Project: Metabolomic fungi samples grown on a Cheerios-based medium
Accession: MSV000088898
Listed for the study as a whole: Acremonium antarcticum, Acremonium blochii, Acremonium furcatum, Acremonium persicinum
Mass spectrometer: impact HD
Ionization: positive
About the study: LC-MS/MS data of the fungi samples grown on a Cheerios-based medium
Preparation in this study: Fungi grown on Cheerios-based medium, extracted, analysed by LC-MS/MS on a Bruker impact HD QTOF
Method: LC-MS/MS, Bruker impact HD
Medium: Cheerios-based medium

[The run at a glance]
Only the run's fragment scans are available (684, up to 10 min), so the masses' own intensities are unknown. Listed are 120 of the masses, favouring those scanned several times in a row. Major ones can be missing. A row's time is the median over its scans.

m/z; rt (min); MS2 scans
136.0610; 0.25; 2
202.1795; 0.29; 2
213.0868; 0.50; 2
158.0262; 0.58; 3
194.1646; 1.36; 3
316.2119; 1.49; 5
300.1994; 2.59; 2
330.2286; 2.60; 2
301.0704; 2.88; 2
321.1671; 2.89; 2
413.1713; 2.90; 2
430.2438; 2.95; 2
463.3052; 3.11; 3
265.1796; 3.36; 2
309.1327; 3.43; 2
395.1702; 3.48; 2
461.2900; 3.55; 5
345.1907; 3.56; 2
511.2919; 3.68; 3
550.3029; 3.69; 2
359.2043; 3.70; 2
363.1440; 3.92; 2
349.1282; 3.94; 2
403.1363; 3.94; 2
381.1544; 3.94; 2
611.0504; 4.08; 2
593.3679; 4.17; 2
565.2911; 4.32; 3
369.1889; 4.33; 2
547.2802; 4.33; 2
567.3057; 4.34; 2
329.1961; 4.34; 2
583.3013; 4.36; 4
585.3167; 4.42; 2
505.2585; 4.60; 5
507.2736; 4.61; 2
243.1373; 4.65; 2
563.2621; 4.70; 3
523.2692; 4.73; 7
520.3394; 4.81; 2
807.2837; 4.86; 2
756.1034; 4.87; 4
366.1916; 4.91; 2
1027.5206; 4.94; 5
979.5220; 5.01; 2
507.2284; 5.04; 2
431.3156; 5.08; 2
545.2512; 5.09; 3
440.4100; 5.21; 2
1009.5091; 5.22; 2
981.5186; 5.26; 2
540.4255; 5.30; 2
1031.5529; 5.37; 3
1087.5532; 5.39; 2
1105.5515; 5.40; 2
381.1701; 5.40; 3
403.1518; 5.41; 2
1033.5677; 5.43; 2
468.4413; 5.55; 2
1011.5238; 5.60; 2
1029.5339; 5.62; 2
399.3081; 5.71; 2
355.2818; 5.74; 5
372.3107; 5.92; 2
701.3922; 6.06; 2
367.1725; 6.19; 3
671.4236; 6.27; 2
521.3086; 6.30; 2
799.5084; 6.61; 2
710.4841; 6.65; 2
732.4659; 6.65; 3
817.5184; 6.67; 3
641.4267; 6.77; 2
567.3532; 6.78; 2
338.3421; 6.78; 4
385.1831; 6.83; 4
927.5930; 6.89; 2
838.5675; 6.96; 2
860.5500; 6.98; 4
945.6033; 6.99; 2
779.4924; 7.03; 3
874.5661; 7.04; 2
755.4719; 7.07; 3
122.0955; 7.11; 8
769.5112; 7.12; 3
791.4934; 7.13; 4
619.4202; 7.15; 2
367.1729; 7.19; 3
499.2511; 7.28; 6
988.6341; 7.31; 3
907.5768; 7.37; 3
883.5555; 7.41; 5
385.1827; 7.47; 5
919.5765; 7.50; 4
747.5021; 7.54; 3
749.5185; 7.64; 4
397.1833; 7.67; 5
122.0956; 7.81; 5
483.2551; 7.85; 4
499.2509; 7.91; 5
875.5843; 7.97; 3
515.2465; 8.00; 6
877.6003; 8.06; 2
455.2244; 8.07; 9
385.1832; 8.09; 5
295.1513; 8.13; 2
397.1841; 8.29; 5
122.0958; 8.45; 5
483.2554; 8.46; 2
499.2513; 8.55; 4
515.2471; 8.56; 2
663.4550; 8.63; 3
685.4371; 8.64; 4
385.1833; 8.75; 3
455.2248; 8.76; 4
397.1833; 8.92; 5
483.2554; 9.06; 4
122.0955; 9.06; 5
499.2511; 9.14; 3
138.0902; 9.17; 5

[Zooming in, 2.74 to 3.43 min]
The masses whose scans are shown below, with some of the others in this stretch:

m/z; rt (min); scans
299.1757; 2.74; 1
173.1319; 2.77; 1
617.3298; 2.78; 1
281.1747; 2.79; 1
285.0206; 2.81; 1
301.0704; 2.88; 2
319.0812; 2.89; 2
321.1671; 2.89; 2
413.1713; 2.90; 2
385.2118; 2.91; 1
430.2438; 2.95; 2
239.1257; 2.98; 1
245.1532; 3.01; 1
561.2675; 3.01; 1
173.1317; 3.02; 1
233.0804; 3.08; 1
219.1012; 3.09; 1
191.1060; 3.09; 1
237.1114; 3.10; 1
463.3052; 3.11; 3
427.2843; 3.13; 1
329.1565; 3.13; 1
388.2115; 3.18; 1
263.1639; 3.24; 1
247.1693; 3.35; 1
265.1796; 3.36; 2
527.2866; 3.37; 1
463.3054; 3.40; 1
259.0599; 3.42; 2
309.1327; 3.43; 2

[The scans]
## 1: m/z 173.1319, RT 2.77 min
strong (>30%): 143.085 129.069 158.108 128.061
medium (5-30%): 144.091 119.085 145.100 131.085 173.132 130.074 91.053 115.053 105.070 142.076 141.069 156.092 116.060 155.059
Ion formula C13H17+; adduct and structure open. Confidence 0.91.
Peaks: 173.132 precursor; 158.108 C12H14+•; 145.100 C11H13+ (C2H4 lost); 143.085 C11H11+ (C2H6 lost); 131.085 C10H11+ (C3H6 lost); 129.069 C10H9+ (C3H8 lost); 119.085 C9H11+ (C4H6 lost); 115.053 C9H7+ (C4H10 lost); 105.070 C8H9+ (C5H8 lost); 91.053 C7H7+ (C6H10 lost)

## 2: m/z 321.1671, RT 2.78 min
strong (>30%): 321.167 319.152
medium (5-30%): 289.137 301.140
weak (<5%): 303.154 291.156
Tentative composition C16H26NaO5+.

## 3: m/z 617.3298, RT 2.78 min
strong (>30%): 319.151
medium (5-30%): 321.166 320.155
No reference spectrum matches. Formula candidates: C32H50NaO10+ 0.53. Top candidate: [M+Na]+ of C32H50O10. If C32H50NaO10+: fragments: 321.166 C16H26NaO5+, 319.151 C18H23O5+.

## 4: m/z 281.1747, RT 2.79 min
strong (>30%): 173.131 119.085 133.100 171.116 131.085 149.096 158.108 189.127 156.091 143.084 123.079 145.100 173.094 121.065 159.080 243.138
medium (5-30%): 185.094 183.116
Ion formula C16H25O4+; adduct and structure open. Confidence 1.00.
Peaks: 189.127 C13H17O+ (C3H8O3 lost); 183.116 C14H15+; 173.131 C13H17+ (C3H8O4 lost); 171.116 C13H15+; 158.108 C12H14+•; 149.096 C10H13O+ (C6H12O3 lost); 145.100 C11H13+ (C5H12O4 lost); 143.084 C11H11+; 133.100 C10H13+ (C6H12O4 lost); 131.085 C10H11+ (C6H14O4 lost); 123.079 C8H11O+ (C8H14O3 lost); 121.065 C8H9O+ (C8H16O3 lost); 119.085 C9H11+ (C7H14O4 lost)

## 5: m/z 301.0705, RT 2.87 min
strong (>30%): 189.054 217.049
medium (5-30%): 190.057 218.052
Ion formula C16H13O6+; adduct and structure open. Confidence 1.00.
Peaks: 217.049 C12H9O4+ (C4H4O2 lost); 189.054 C11H9O3+ (C5H4O3 lost)

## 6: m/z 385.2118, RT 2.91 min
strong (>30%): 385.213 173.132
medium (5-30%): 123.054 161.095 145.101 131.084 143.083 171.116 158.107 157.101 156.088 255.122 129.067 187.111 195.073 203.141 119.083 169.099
Tentative composition C22H29N2O4+. Confidence 0.79.
Peaks: 385.213 precursor; 203.141 C14H19O+ (C8H10N2O3 lost); 187.111 C13H15O+ (C9H14N2O3 lost); 173.132 C13H17+; 171.116 C13H15+; 161.095 C11H13O+; 157.101 C12H13+; 145.101 C11H13+; 131.084 C10H11+

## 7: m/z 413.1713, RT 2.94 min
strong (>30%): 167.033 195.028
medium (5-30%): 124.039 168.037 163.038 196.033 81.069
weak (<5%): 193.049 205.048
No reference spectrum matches. No confident formula. Small ions: 124.039 C6H6NO2+, 81.069 C6H9+.

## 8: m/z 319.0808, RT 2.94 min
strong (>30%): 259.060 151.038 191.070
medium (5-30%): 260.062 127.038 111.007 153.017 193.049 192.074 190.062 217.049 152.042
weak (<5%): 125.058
C16H14O7, seen as [M+H]+. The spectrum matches Octoketide 4b, Cc1cc(O)cc2c1C(=O)CC(O)(Cc1cc(=O)cc(O)o1)O2 (MSI level 2). Class: Organoheterocyclic compounds > Benzopyrans.
Peaks: 259.060 C14H11O5+ (C2H4O2 lost); 217.049 C12H9O4+ (C4H6O3 lost); 193.049 C10H9O4+ (C6H6O3 lost); 191.070 C11H11O3+ (C5H4O4 lost); 153.017 C7H5O4+ (C9H10O3 lost); 151.038 C8H7O3+ (C8H8O4 lost); 127.038 C6H7O3+ (C10H8O4 lost); 125.058 C7H9O2+ (C9H6O5 lost); 111.007 C5H3O3+

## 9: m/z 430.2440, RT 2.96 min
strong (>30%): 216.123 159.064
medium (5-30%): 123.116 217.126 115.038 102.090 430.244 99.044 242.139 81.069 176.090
[M+H]+ of C21H35NO8, probably COC(=O)CCC(=O)OCCN1C(C)(C)CC(OC(=O)CCC(=O)OC)CC1(C)C. Confidence 0.78. Likely class: Carboxylic acids and derivatives.
Peaks: 430.244 precursor; 216.123 C10H18NO4+; 176.090 C7H14NO4+; 159.064 C7H11O4+; 123.116 C9H15+; 115.038 C5H7O3+; 102.090 C5H12NO+; 99.044 C5H7O2+; 81.069 C6H9+
Candidates for C21H35NO8 [M+H]+, with the chance of each: 78% COC(=O)CCC(=O)OCCN1C(C)(C)CC(OC(=O)CCC(=O)OC)CC1(C)C; 22% other

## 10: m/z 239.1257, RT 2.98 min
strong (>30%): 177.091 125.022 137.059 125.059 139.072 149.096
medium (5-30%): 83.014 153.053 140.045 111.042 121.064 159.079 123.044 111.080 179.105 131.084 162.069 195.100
Tentative composition C11H20NaO4+. The call may need more than this one scan.

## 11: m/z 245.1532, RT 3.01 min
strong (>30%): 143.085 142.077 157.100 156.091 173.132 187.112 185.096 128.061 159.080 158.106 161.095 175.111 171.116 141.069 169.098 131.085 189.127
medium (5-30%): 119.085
Ion formula C16H21O2+; adduct and structure open. Confidence 1.00.
Peaks: 189.127 C13H17O+ (C3H4O lost); 185.096 C13H13O+ (C3H8O lost); 175.111 C12H15O+ (C4H6O lost); 173.132 C13H17+ (C3H4O2 lost); 171.116 C13H15+ (C3H6O2 lost); 161.095 C11H13O+ (C5H8O lost); 159.080 C11H11O+ (C5H10O lost); 157.100 C12H13+ (C4H8O2 lost); 143.085 C11H11+ (C5H10O2 lost); 142.077 C11H10+•; 141.069 C11H9+ (C5H12O2 lost); 131.085 C10H11+ (C6H10O2 lost); 128.061 C10H8+•; 119.085 C9H11+ (C7H10O2 lost)

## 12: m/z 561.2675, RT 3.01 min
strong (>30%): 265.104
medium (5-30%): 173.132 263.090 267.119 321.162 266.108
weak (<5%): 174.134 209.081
Tentative composition C28H42NaO10+. Confidence 0.54. Likely class: Carboxylic acids and derivatives.
Peaks: 267.119 C12H20NaO5+; 265.104 C12H18NaO5+; 263.090 C14H15O5+; 173.132 C13H17+

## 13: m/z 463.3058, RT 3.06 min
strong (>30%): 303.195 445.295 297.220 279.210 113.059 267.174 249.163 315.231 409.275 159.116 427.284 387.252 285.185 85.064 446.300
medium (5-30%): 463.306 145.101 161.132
Likely formula C27H42O6 ([M+H]+, ion C27H43O6+). Confidence 0.82. Likely class: Steroids and steroid derivatives.
Peaks: 463.306 precursor; 387.252 C24H35O4+ (C3H8O2 lost); 315.231 C21H31O2+ (C6H12O4 lost); 297.220 C21H29O+ (C6H14O5 lost); 249.163 C19H21+; 161.132 C12H17+; 159.116 C12H15+; 145.101 C11H13+; 113.059 C6H9O2+; 85.064 C5H9O+

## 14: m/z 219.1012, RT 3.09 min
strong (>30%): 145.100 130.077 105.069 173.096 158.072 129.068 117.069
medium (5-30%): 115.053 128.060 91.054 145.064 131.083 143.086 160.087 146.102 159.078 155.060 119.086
Likely formula C13H14O3 ([M+H]+, ion C13H15O3+). Confidence 0.92.
Peaks: 173.096 C12H13O+ (CH2O2 lost); 160.087 C11H12O+•; 158.072 C11H10O+•; 145.100 C11H13+ (C2H2O3 lost); 145.064 C10H9O+ (C3H6O2 lost); 130.077 C10H10+•; 119.086 C9H11+ (C4H4O3 lost); 117.069 C9H9+ (C4H6O3 lost); 115.053 C9H7+ (C4H8O3 lost); 105.069 C8H9+ (C5H6O3 lost); 91.054 C7H7+ (C6H8O3 lost)

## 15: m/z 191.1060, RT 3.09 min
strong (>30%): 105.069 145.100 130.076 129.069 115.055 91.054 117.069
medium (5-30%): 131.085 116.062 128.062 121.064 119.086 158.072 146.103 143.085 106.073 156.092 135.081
Likely formula C12H14O2 ([M+H]+, ion C12H15O2+). Confidence 0.93.
Peaks: 158.072 C11H10O+•; 145.100 C11H13+ (CH2O2 lost); 143.085 C11H11+ (CH4O2 lost); 135.081 C9H11O+ (C3H4O lost); 131.085 C10H11+ (C2H4O2 lost); 129.069 C10H9+ (C2H6O2 lost); 128.062 C10H8+•; 121.064 C8H9O+ (C4H6O lost); 119.086 C9H11+ (C3H4O2 lost); 117.069 C9H9+ (C3H6O2 lost); 116.062 C9H8+•; 115.055 C9H7+ (C3H8O2 lost); 105.069 C8H9+ (C4H6O2 lost); 91.054 C7H7+ (C5H8O2 lost)
Candidates for C12H14O2 [M+H]+, with the chance of each: 7% 3,3,4,7-tetramethyl-2-benzofuran-1-one, Cc1ccc(C)c2c1C(=O)OC2(C)C; 7% 3,3,5,7-tetramethyl-2-benzofuran-1-one, Cc1cc(C)c2c(c1)C(C)(C)OC2=O; 6% Cc1ccc(C)c2c1CC(C)OC2=O (in silico); 80% other

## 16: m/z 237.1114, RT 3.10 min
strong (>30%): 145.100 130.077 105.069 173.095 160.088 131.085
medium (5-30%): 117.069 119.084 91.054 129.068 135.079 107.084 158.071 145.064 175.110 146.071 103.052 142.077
Ion formula C13H17O4+; adduct and structure open. Confidence 0.96.
Peaks: 173.095 C12H13O+ (CH2O2 + H2O lost); 160.088 C11H12O+•; 145.100 C11H13+ (C2H4O4 lost); 145.064 C10H9O+ (C3H8O3 lost); 135.079 C9H11O+ (C4H6O3 lost); 131.085 C10H11+ (C3H6O4 lost); 130.077 C10H10+•; 129.068 C10H9+ (C3H8O4 lost); 117.069 C9H9+ (C4H8O4 lost); 105.069 C8H9+ (C5H8O4 lost); 91.054 C7H7+ (C6H10O4 lost)

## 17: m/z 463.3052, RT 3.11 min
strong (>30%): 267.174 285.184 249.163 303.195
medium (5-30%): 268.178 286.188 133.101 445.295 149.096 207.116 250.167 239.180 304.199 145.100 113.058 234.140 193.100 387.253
Likely formula C27H42O6 ([M+H]+, ion C27H43O6+). Confidence 0.89. Likely class: Steroids and steroid derivatives.
Peaks: 303.195 C19H27O3+ (C8H16O3 lost); 285.184 C19H25O2+ (C8H18O4 lost); 249.163 C19H21+; 207.116 C16H15+; 193.100 C15H13+; 149.096 C10H13O+; 145.100 C11H13+; 133.101 C10H13+; 113.058 C6H9O2+

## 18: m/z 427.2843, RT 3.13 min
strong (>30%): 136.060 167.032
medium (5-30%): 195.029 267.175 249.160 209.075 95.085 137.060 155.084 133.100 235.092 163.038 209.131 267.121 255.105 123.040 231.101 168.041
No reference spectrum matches. No confident formula. Small ions: 133.100 C10H13+, 95.085 C7H11+.

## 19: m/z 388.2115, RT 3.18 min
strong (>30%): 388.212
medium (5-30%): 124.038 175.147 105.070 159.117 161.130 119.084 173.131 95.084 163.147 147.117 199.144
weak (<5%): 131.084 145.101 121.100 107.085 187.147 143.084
Ion formula C22H30NO5+; adduct and structure open. Confidence 0.93.
Peaks: 388.212 precursor; 187.147 C14H19+; 175.147 C13H19+; 173.131 C13H17+; 163.147 C12H19+; 147.117 C11H15+; 145.101 C11H13+; 143.084 C11H11+; 131.084 C10H11+; 124.038 C6H6NO2+; 107.085 C8H11+; 105.070 C8H9+; 95.084 C7H11+

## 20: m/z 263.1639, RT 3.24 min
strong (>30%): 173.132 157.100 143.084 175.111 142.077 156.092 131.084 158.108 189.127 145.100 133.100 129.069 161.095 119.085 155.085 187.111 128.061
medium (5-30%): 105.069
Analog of 2H-Cyclopropa[f]benzofuran-2-one, octahydro-5a-methyl-3-methylene-5-(3-oxobutyl)-, (3aR,4aS,5S,5aR,6aR)- (C=C1C(=O)OC2CC3(C)C(CCC(C)=O)C3CC12); mass difference +14.0157, +CH2. So [M+H]+ of C16H22O3. Treat the relationship as a lead only.
Peaks: 189.127 C13H17O+ (C3H6O2 lost); 187.111 C13H15O+ (C3H8O2 lost); 175.111 C12H15O+ (C4H8O2 lost); 173.132 C13H17+ (C3H6O3 lost); 161.095 C11H13O+ (C5H10O2 lost); 158.108 C12H14+•; 157.100 C12H13+ (C4H10O3 lost); 156.092 C12H12+•; 145.100 C11H13+ (C5H10O3 lost); 143.084 C11H11+ (C5H12O3 lost); 142.077 C11H10+•; 133.100 C10H13+ (C6H10O3 lost); 131.084 C10H11+ (C6H12O3 lost); 129.069 C10H9+ (C6H14O3 lost); 128.061 C10H8+•; 119.085 C9H11+ (C7H12O3 lost); 105.069 C8H9+ (C8H14O3 lost)

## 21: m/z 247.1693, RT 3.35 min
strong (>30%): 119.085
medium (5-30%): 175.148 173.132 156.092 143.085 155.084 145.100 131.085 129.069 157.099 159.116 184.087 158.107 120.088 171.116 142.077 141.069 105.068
Ion formula C16H23O2+; adduct and structure open. Confidence 1.00.
Peaks: 175.148 C13H19+ (C3H4O2 lost); 173.132 C13H17+ (C3H6O2 lost); 171.116 C13H15+ (C3H8O2 lost); 159.116 C12H15+ (C4H8O2 lost); 156.092 C12H12+•; 145.100 C11H13+ (C5H10O2 lost); 143.085 C11H11+ (C5H12O2 lost); 131.085 C10H11+ (C6H12O2 lost); 129.069 C10H9+ (C6H14O2 lost); 119.085 C9H11+ (C7H12O2 lost); 105.068 C8H9+ (C8H14O2 lost)

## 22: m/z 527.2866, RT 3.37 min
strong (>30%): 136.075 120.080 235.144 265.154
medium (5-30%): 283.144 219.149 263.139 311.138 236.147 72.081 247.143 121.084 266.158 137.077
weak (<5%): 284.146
Likely formula C28H38N4O6 ([M+H]+, ion C28H39N4O6+). Confidence 1.00. Likely class: Polypeptides.
Peaks: 311.138 C18H19N2O3+; 283.144 C17H19N2O2+; 265.154 C14H21N2O3+; 247.143 C14H19N2O2+; 235.144 C13H19N2O2+; 136.075 C8H10NO+; 120.080 C8H10N+; 72.081 C4H10N+
Candidates for C28H38N4O6 [M+H]+, with the chance of each: 19% CC(C)C(N)C(=O)NC(Cc1ccc(O)cc1)C(=O)NC(Cc1ccccc1)C(=O)NC(C(=O)O)C(C)C (in silico); 81% other

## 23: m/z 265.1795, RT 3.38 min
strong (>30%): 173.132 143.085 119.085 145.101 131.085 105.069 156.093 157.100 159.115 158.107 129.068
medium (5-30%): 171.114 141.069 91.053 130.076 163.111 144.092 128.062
Ion formula C16H25O3+; adduct and structure open. Confidence 0.99.
Peaks: 173.132 C13H17+ (C3H8O3 lost); 163.111 C11H15O+ (C5H10O2 lost); 145.101 C11H13+ (C5H12O3 lost); 144.092 C11H12+•; 143.085 C11H11+; 141.069 C11H9+; 131.085 C10H11+ (C6H14O3 lost); 129.068 C10H9+; 128.062 C10H8+•; 119.085 C9H11+ (C7H14O3 lost); 105.069 C8H9+ (C8H16O3 lost); 91.053 C7H7+ (C9H18O3 lost)

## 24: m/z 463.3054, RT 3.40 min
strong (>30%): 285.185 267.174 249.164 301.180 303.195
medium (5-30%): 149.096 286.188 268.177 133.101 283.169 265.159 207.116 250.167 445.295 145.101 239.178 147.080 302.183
Likely formula C27H42O6 ([M+H]+, ion C27H43O6+).

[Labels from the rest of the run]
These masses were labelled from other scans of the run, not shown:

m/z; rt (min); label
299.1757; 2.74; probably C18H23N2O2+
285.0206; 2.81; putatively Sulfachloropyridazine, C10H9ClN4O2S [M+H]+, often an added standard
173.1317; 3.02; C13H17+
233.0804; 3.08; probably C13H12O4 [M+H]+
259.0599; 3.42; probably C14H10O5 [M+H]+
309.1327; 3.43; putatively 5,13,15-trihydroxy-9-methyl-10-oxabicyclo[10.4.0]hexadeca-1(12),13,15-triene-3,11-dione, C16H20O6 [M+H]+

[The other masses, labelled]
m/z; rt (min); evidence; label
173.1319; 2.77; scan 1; C13H17+
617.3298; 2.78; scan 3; not assigned
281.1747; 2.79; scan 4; C16H25O4+
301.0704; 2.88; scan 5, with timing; probably [M+H-H2O]+ of the molecule that gives 319.0812 (putatively Octoketide 4b)
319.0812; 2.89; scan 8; putatively Octoketide 4b, C16H14O7 [M+H]+
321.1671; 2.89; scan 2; tentatively C16H26NaO5+
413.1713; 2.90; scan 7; not assigned
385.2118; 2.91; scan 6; tentatively C22H29N2O4+
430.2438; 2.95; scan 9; likely COC(=O)CCC(=O)OCCN1C(C)(C)CC(OC(=O)CCC(=O)OC)CC1(C)C, C21H35NO8 [M+H]+, usually a lab contaminant
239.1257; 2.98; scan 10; tentatively C11H20NaO4+
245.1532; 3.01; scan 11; C16H21O2+
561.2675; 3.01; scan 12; tentatively C28H42NaO10+
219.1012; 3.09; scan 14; probably C13H14O3 [M+H]+
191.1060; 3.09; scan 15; probably C12H14O2 [M+H]+
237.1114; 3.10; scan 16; C13H17O4+
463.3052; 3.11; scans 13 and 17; probably C27H42O6 [M+H]+
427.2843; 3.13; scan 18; not assigned
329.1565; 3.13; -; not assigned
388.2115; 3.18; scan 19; C22H30NO5+
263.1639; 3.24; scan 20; probably C16H22O3 [M+H]+
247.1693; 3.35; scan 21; C16H23O2+
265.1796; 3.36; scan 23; C16H25O3+
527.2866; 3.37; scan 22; probably C28H38N4O6 [M+H]+
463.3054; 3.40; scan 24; probably C27H42O6 [M+H]+

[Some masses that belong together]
- At 2.89 min, 2 masses probably come from one molecule, putatively Octoketide 4b (C16H14O7): 319.0812 [M+H]+ and 301.0704 [M+H-H2O]+.